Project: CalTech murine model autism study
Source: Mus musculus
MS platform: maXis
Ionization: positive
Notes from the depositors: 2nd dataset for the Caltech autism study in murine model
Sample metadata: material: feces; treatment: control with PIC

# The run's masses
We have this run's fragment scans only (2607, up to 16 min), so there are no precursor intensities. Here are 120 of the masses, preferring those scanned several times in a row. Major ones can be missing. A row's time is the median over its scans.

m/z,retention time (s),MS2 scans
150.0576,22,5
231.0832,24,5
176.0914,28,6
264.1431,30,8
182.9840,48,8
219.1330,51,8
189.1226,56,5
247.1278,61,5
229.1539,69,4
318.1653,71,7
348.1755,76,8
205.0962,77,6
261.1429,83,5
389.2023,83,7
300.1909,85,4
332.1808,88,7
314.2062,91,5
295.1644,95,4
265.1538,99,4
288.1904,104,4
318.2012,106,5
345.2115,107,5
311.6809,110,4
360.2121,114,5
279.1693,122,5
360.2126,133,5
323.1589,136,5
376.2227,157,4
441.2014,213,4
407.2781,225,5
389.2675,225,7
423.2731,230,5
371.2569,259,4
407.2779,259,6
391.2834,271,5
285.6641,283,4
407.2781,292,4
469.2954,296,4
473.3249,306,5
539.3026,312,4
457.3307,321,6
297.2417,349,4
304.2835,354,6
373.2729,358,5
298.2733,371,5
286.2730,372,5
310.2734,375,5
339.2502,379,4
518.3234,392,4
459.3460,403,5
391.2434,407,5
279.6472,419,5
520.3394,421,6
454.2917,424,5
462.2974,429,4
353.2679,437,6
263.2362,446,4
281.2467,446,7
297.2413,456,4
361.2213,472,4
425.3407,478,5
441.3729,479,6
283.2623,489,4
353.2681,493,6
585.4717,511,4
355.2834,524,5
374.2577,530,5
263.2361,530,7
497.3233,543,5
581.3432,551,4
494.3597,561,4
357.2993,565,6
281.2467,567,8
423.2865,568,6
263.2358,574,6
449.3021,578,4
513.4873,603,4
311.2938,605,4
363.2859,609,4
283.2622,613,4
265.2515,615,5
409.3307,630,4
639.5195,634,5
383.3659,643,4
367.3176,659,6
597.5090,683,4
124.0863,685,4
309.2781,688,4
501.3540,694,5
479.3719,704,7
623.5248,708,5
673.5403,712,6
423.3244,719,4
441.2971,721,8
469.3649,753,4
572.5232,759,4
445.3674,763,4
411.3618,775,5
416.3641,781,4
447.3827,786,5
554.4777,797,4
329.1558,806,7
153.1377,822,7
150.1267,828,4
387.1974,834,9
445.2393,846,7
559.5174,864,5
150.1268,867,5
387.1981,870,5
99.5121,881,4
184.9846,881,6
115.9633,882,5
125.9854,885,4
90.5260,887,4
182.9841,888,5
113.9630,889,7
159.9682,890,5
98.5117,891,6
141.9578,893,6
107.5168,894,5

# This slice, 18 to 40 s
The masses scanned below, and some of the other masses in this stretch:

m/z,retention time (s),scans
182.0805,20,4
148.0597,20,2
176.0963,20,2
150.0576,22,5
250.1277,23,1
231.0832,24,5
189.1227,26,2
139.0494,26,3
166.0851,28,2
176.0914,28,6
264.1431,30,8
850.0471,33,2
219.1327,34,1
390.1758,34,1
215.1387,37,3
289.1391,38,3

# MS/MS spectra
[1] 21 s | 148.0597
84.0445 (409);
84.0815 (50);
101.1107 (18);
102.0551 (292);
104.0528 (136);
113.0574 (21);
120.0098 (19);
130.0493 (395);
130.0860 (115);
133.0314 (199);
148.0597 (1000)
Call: Tentatively glutamic acid, NC(CCC(=O)O)C(=O)O (C5H9NO4, [M+H]+). A better scan would help confirm this.
Structure candidates for C5H9NO4 [M+H]+, most likely first:
glutamic acid, NC(CCC(=O)O)C(=O)O: 0.63
something else: 0.37
Peak assignments:
84.0445 C4H6NO+
102.0551 C4H8NO2+
130.0493 C5H8NO3+
148.0597 C5H10NO4+ precursor

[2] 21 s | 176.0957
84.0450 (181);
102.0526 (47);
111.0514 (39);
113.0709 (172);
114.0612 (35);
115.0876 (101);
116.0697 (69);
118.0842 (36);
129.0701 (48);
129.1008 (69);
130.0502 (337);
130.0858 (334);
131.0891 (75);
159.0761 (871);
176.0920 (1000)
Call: Not annotated.

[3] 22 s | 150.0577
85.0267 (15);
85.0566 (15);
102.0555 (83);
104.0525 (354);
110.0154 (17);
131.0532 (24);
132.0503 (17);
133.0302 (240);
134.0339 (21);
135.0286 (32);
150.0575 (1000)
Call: [M+H]+ of C5H11NO2S, probably Methionine, CSCCC(N)C(=O)O. Class: Carboxylic acids and derivatives. A better scan would help confirm this.
Structure candidates for C5H11NO2S [M+H]+, most likely first:
Methionine, CSCCC(N)C(=O)O: 0.85
something else: 0.15
Peak assignments:
104.0525 C4H10NS+
133.0302 C5H9O2S+
150.0575 C5H12NO2S+ precursor

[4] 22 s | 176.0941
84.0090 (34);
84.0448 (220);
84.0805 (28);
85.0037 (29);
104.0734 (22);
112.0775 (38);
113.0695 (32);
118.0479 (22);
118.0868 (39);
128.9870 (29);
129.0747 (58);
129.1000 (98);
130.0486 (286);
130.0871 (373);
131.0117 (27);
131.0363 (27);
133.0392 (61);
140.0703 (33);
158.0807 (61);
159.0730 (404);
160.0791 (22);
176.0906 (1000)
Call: Small ions: 84.0805 C5H10N+.

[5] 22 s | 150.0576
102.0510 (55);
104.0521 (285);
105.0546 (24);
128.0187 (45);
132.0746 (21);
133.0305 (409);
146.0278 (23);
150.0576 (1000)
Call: [M+H]+ of C5H11NO2S, probably Methionine, CSCCC(N)C(=O)O. Class: Carboxylic acids and derivatives. A better scan would help confirm this.
Structure candidates for C5H11NO2S [M+H]+, most likely first:
Methionine, CSCCC(N)C(=O)O: 0.85
something else: 0.15
Peak assignments:
104.0521 C4H10NS+
133.0305 C5H9O2S+
150.0576 C5H12NO2S+ precursor

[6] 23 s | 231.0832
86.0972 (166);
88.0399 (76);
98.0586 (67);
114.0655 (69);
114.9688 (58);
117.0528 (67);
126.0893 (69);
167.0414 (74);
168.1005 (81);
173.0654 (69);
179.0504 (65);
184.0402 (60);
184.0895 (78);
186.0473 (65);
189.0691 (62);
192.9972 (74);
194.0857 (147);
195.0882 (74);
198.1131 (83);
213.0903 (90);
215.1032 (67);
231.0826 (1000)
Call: Small ions: 114.0655 C4H8N3O+.

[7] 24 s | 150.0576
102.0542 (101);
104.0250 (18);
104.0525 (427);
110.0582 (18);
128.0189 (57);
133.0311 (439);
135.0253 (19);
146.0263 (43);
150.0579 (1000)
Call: [M+H]+ of C5H11NO2S, probably Methionine, CSCCC(N)C(=O)O.
Structure candidates for C5H11NO2S [M+H]+, most likely first:
Methionine, CSCCC(N)C(=O)O: 0.90
something else: 0.10
Peak assignments:
102.0542 C4H8NO2+
104.0525 C4H10NS+
133.0311 C5H9O2S+
150.0579 C5H12NO2S+ precursor

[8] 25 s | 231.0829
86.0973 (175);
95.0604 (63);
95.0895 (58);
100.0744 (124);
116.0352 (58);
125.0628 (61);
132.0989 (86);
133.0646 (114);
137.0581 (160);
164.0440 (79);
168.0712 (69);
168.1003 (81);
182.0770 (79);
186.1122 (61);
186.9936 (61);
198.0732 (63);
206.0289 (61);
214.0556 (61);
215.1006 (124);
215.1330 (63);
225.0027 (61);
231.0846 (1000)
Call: Mass differences fit NH3 to 214.0556.

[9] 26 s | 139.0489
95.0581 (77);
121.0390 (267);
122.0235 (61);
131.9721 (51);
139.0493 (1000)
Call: Likely formula C6H6N2O2 ([M+H]+, ion C6H7N2O2+). A better scan would help confirm this.
Structure candidates for C6H6N2O2 [M+H]+, most likely first:
Urocanic acid, O=C(O)C=Cc1cnc[nH]1: 0.39
6-aminonicotinic acid, Nc1ccc(C(=O)O)cn1: 0.11
4-aminonicotinic acid, Nc1ccncc1C(=O)O: 0.04
something else: 0.46
Peak assignments:
121.0390 C6H5N2O+
122.0235 C6H4NO2+
139.0493 C6H7N2O2+ precursor

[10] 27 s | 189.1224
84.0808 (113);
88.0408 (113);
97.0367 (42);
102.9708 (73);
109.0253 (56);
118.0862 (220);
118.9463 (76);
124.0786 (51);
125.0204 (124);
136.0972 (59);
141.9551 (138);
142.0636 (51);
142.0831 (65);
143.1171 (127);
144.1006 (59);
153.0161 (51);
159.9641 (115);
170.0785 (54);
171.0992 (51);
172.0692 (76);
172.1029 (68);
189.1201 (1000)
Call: Mass differences fit CH3NO to 144.1006, CH2O2 to 143.1171. Small ions: 143.1171 C7H15N2O+, 118.0862 C5H12NO2+, 84.0808 C5H10N+.

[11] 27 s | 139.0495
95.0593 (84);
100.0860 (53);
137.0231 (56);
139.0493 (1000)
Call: Likely formula C6H6N2O2 ([M+H]+, ion C6H7N2O2+).

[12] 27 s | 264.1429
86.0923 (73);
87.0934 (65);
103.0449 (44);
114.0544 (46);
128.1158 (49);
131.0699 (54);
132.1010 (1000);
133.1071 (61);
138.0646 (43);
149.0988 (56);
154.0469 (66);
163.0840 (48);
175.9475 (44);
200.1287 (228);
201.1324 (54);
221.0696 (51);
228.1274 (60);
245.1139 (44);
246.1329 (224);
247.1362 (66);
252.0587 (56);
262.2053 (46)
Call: Composition C11H22NO6+; not identified further. A better scan would help confirm this.
Peak assignments:
114.0544 C5H8NO2+
131.0699 C6H11O3+
132.1010 C6H14NO2+
246.1329 C11H20NO5+

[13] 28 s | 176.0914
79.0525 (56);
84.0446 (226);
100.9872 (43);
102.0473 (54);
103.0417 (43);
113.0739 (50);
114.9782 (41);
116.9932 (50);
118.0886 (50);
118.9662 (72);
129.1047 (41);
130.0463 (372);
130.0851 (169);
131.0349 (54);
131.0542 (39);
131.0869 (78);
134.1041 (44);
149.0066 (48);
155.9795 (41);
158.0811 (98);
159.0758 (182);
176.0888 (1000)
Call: Mass differences fit H2O to 158.0811, CH2O2 to 130.0851. Small ions: 158.0811 C7H12NO3+, 84.0446 C4H6NO+.

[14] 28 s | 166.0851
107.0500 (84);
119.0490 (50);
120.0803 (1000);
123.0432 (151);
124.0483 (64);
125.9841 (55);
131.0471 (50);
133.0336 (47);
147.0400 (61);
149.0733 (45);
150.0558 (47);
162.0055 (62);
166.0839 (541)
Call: Ranked ion formulas (unconfirmed): C9H12NO2+, score 0.68. Top candidate: [M+H]+ of C9H11NO2. Under C9H12NO2+: peaks explained: 123.0432 C7H7O2+, 120.0803 C8H10N+, 119.0490 C8H7O+. Mass differences fit CH2O2 to 120.0803.

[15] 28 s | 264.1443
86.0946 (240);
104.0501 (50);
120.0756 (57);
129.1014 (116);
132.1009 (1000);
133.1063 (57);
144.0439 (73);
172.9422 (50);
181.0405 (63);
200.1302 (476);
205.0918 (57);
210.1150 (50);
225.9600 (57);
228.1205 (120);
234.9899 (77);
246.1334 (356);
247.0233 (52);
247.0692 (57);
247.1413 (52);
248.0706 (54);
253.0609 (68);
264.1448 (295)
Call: Best ion formula, uncertain: C11H22NO6+. A better scan would help confirm this.
Peak assignments:
132.1009 C6H14NO2+
144.0439 C9H6NO+
246.1334 C11H20NO5+
264.1448 C11H22NO6+ precursor

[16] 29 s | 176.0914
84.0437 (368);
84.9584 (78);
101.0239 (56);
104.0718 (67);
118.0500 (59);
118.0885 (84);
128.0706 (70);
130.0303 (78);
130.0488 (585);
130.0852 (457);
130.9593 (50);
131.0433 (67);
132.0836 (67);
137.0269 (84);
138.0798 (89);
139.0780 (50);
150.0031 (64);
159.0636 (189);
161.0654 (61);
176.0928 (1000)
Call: Mass differences fit NH3 to 159.0636, CH2O2 to 130.0852, C2H6O to 130.0488. Small ions: 130.0488 C5H8NO3+, 128.0706 C6H10NO2+, 118.0500 C4H8NO3+, 84.0437 C4H6NO+.

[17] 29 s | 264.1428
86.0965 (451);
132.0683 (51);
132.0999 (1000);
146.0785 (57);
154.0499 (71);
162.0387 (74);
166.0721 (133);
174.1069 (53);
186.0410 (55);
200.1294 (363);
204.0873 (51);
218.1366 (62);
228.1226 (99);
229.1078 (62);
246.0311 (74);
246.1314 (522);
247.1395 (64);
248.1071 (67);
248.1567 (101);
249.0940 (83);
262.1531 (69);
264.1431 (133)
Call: Composition C11H22NO6+; not identified further. A better scan would help confirm this.

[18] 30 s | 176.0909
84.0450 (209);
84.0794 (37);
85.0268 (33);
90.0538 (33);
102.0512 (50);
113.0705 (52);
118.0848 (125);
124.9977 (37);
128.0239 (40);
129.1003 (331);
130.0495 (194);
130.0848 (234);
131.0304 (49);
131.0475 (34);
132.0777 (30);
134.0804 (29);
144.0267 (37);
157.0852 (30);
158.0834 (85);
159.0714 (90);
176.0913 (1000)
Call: Composition C7H14NO4+; not identified further. A better scan would help confirm this.

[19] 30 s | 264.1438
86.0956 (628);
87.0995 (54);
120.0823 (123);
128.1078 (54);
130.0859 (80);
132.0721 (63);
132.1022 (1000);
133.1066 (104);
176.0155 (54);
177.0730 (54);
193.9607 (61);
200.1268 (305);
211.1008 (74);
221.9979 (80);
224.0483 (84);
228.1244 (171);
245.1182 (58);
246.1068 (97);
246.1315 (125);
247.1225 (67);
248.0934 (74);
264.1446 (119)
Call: Composition C11H22NO6+; not identified further. A better scan would help confirm this.
Peak assignments:
86.0956 C5H12N+
130.0859 C6H12NO2+
132.1022 C6H14NO2+
200.1268 C10H18NO3+
246.1315 C11H20NO5+
264.1446 C11H22NO6+ precursor

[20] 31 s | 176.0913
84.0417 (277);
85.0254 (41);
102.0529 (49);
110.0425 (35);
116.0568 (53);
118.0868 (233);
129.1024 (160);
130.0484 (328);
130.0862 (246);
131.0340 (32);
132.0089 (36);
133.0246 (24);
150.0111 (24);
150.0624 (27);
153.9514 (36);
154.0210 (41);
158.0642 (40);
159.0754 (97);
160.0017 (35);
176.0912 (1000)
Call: Composition C7H14NO4+; not identified further. A better scan would help confirm this.

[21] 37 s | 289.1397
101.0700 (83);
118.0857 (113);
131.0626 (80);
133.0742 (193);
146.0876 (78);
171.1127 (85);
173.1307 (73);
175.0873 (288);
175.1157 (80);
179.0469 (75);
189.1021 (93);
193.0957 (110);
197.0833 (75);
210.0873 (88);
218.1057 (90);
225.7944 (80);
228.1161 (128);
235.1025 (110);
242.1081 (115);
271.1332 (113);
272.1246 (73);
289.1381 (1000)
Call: Best ion formula, uncertain: C12H21N2O6+. A better scan would help confirm this.

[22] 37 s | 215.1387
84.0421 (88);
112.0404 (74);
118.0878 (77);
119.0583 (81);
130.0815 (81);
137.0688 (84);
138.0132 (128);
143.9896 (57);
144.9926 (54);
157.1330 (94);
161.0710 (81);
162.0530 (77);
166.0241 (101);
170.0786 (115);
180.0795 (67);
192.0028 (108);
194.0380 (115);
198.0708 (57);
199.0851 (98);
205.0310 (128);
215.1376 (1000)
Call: Best ion formula, uncertain: C10H19N2O3+. A better scan would help confirm this.

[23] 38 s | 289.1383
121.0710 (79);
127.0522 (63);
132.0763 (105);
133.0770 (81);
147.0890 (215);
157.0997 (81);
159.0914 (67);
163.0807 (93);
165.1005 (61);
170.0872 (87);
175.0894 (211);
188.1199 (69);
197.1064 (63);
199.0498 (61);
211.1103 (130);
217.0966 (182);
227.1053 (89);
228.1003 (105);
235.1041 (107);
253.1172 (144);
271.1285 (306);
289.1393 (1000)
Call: Best ion formula, uncertain: C12H21N2O6+.

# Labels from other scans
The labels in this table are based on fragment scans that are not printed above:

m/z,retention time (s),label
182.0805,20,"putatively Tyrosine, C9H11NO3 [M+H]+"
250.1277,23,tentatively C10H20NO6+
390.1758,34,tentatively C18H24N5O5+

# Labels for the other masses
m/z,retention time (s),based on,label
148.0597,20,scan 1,"tentatively glutamic acid, C5H9NO4 [M+H]+"
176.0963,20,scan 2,unlabelled
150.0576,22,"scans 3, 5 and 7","likely Methionine, C5H11NO2S [M+H]+"
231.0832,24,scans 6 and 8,unlabelled
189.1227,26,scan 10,unlabelled
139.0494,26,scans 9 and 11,probably C6H6N2O2 [M+H]+
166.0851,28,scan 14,unlabelled
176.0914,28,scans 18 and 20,probably C7H14NO4+
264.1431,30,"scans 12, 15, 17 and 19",probably C11H22NO6+
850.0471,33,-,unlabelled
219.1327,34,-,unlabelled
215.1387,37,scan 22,tentatively C10H19N2O3+
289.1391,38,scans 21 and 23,tentatively C12H21N2O6+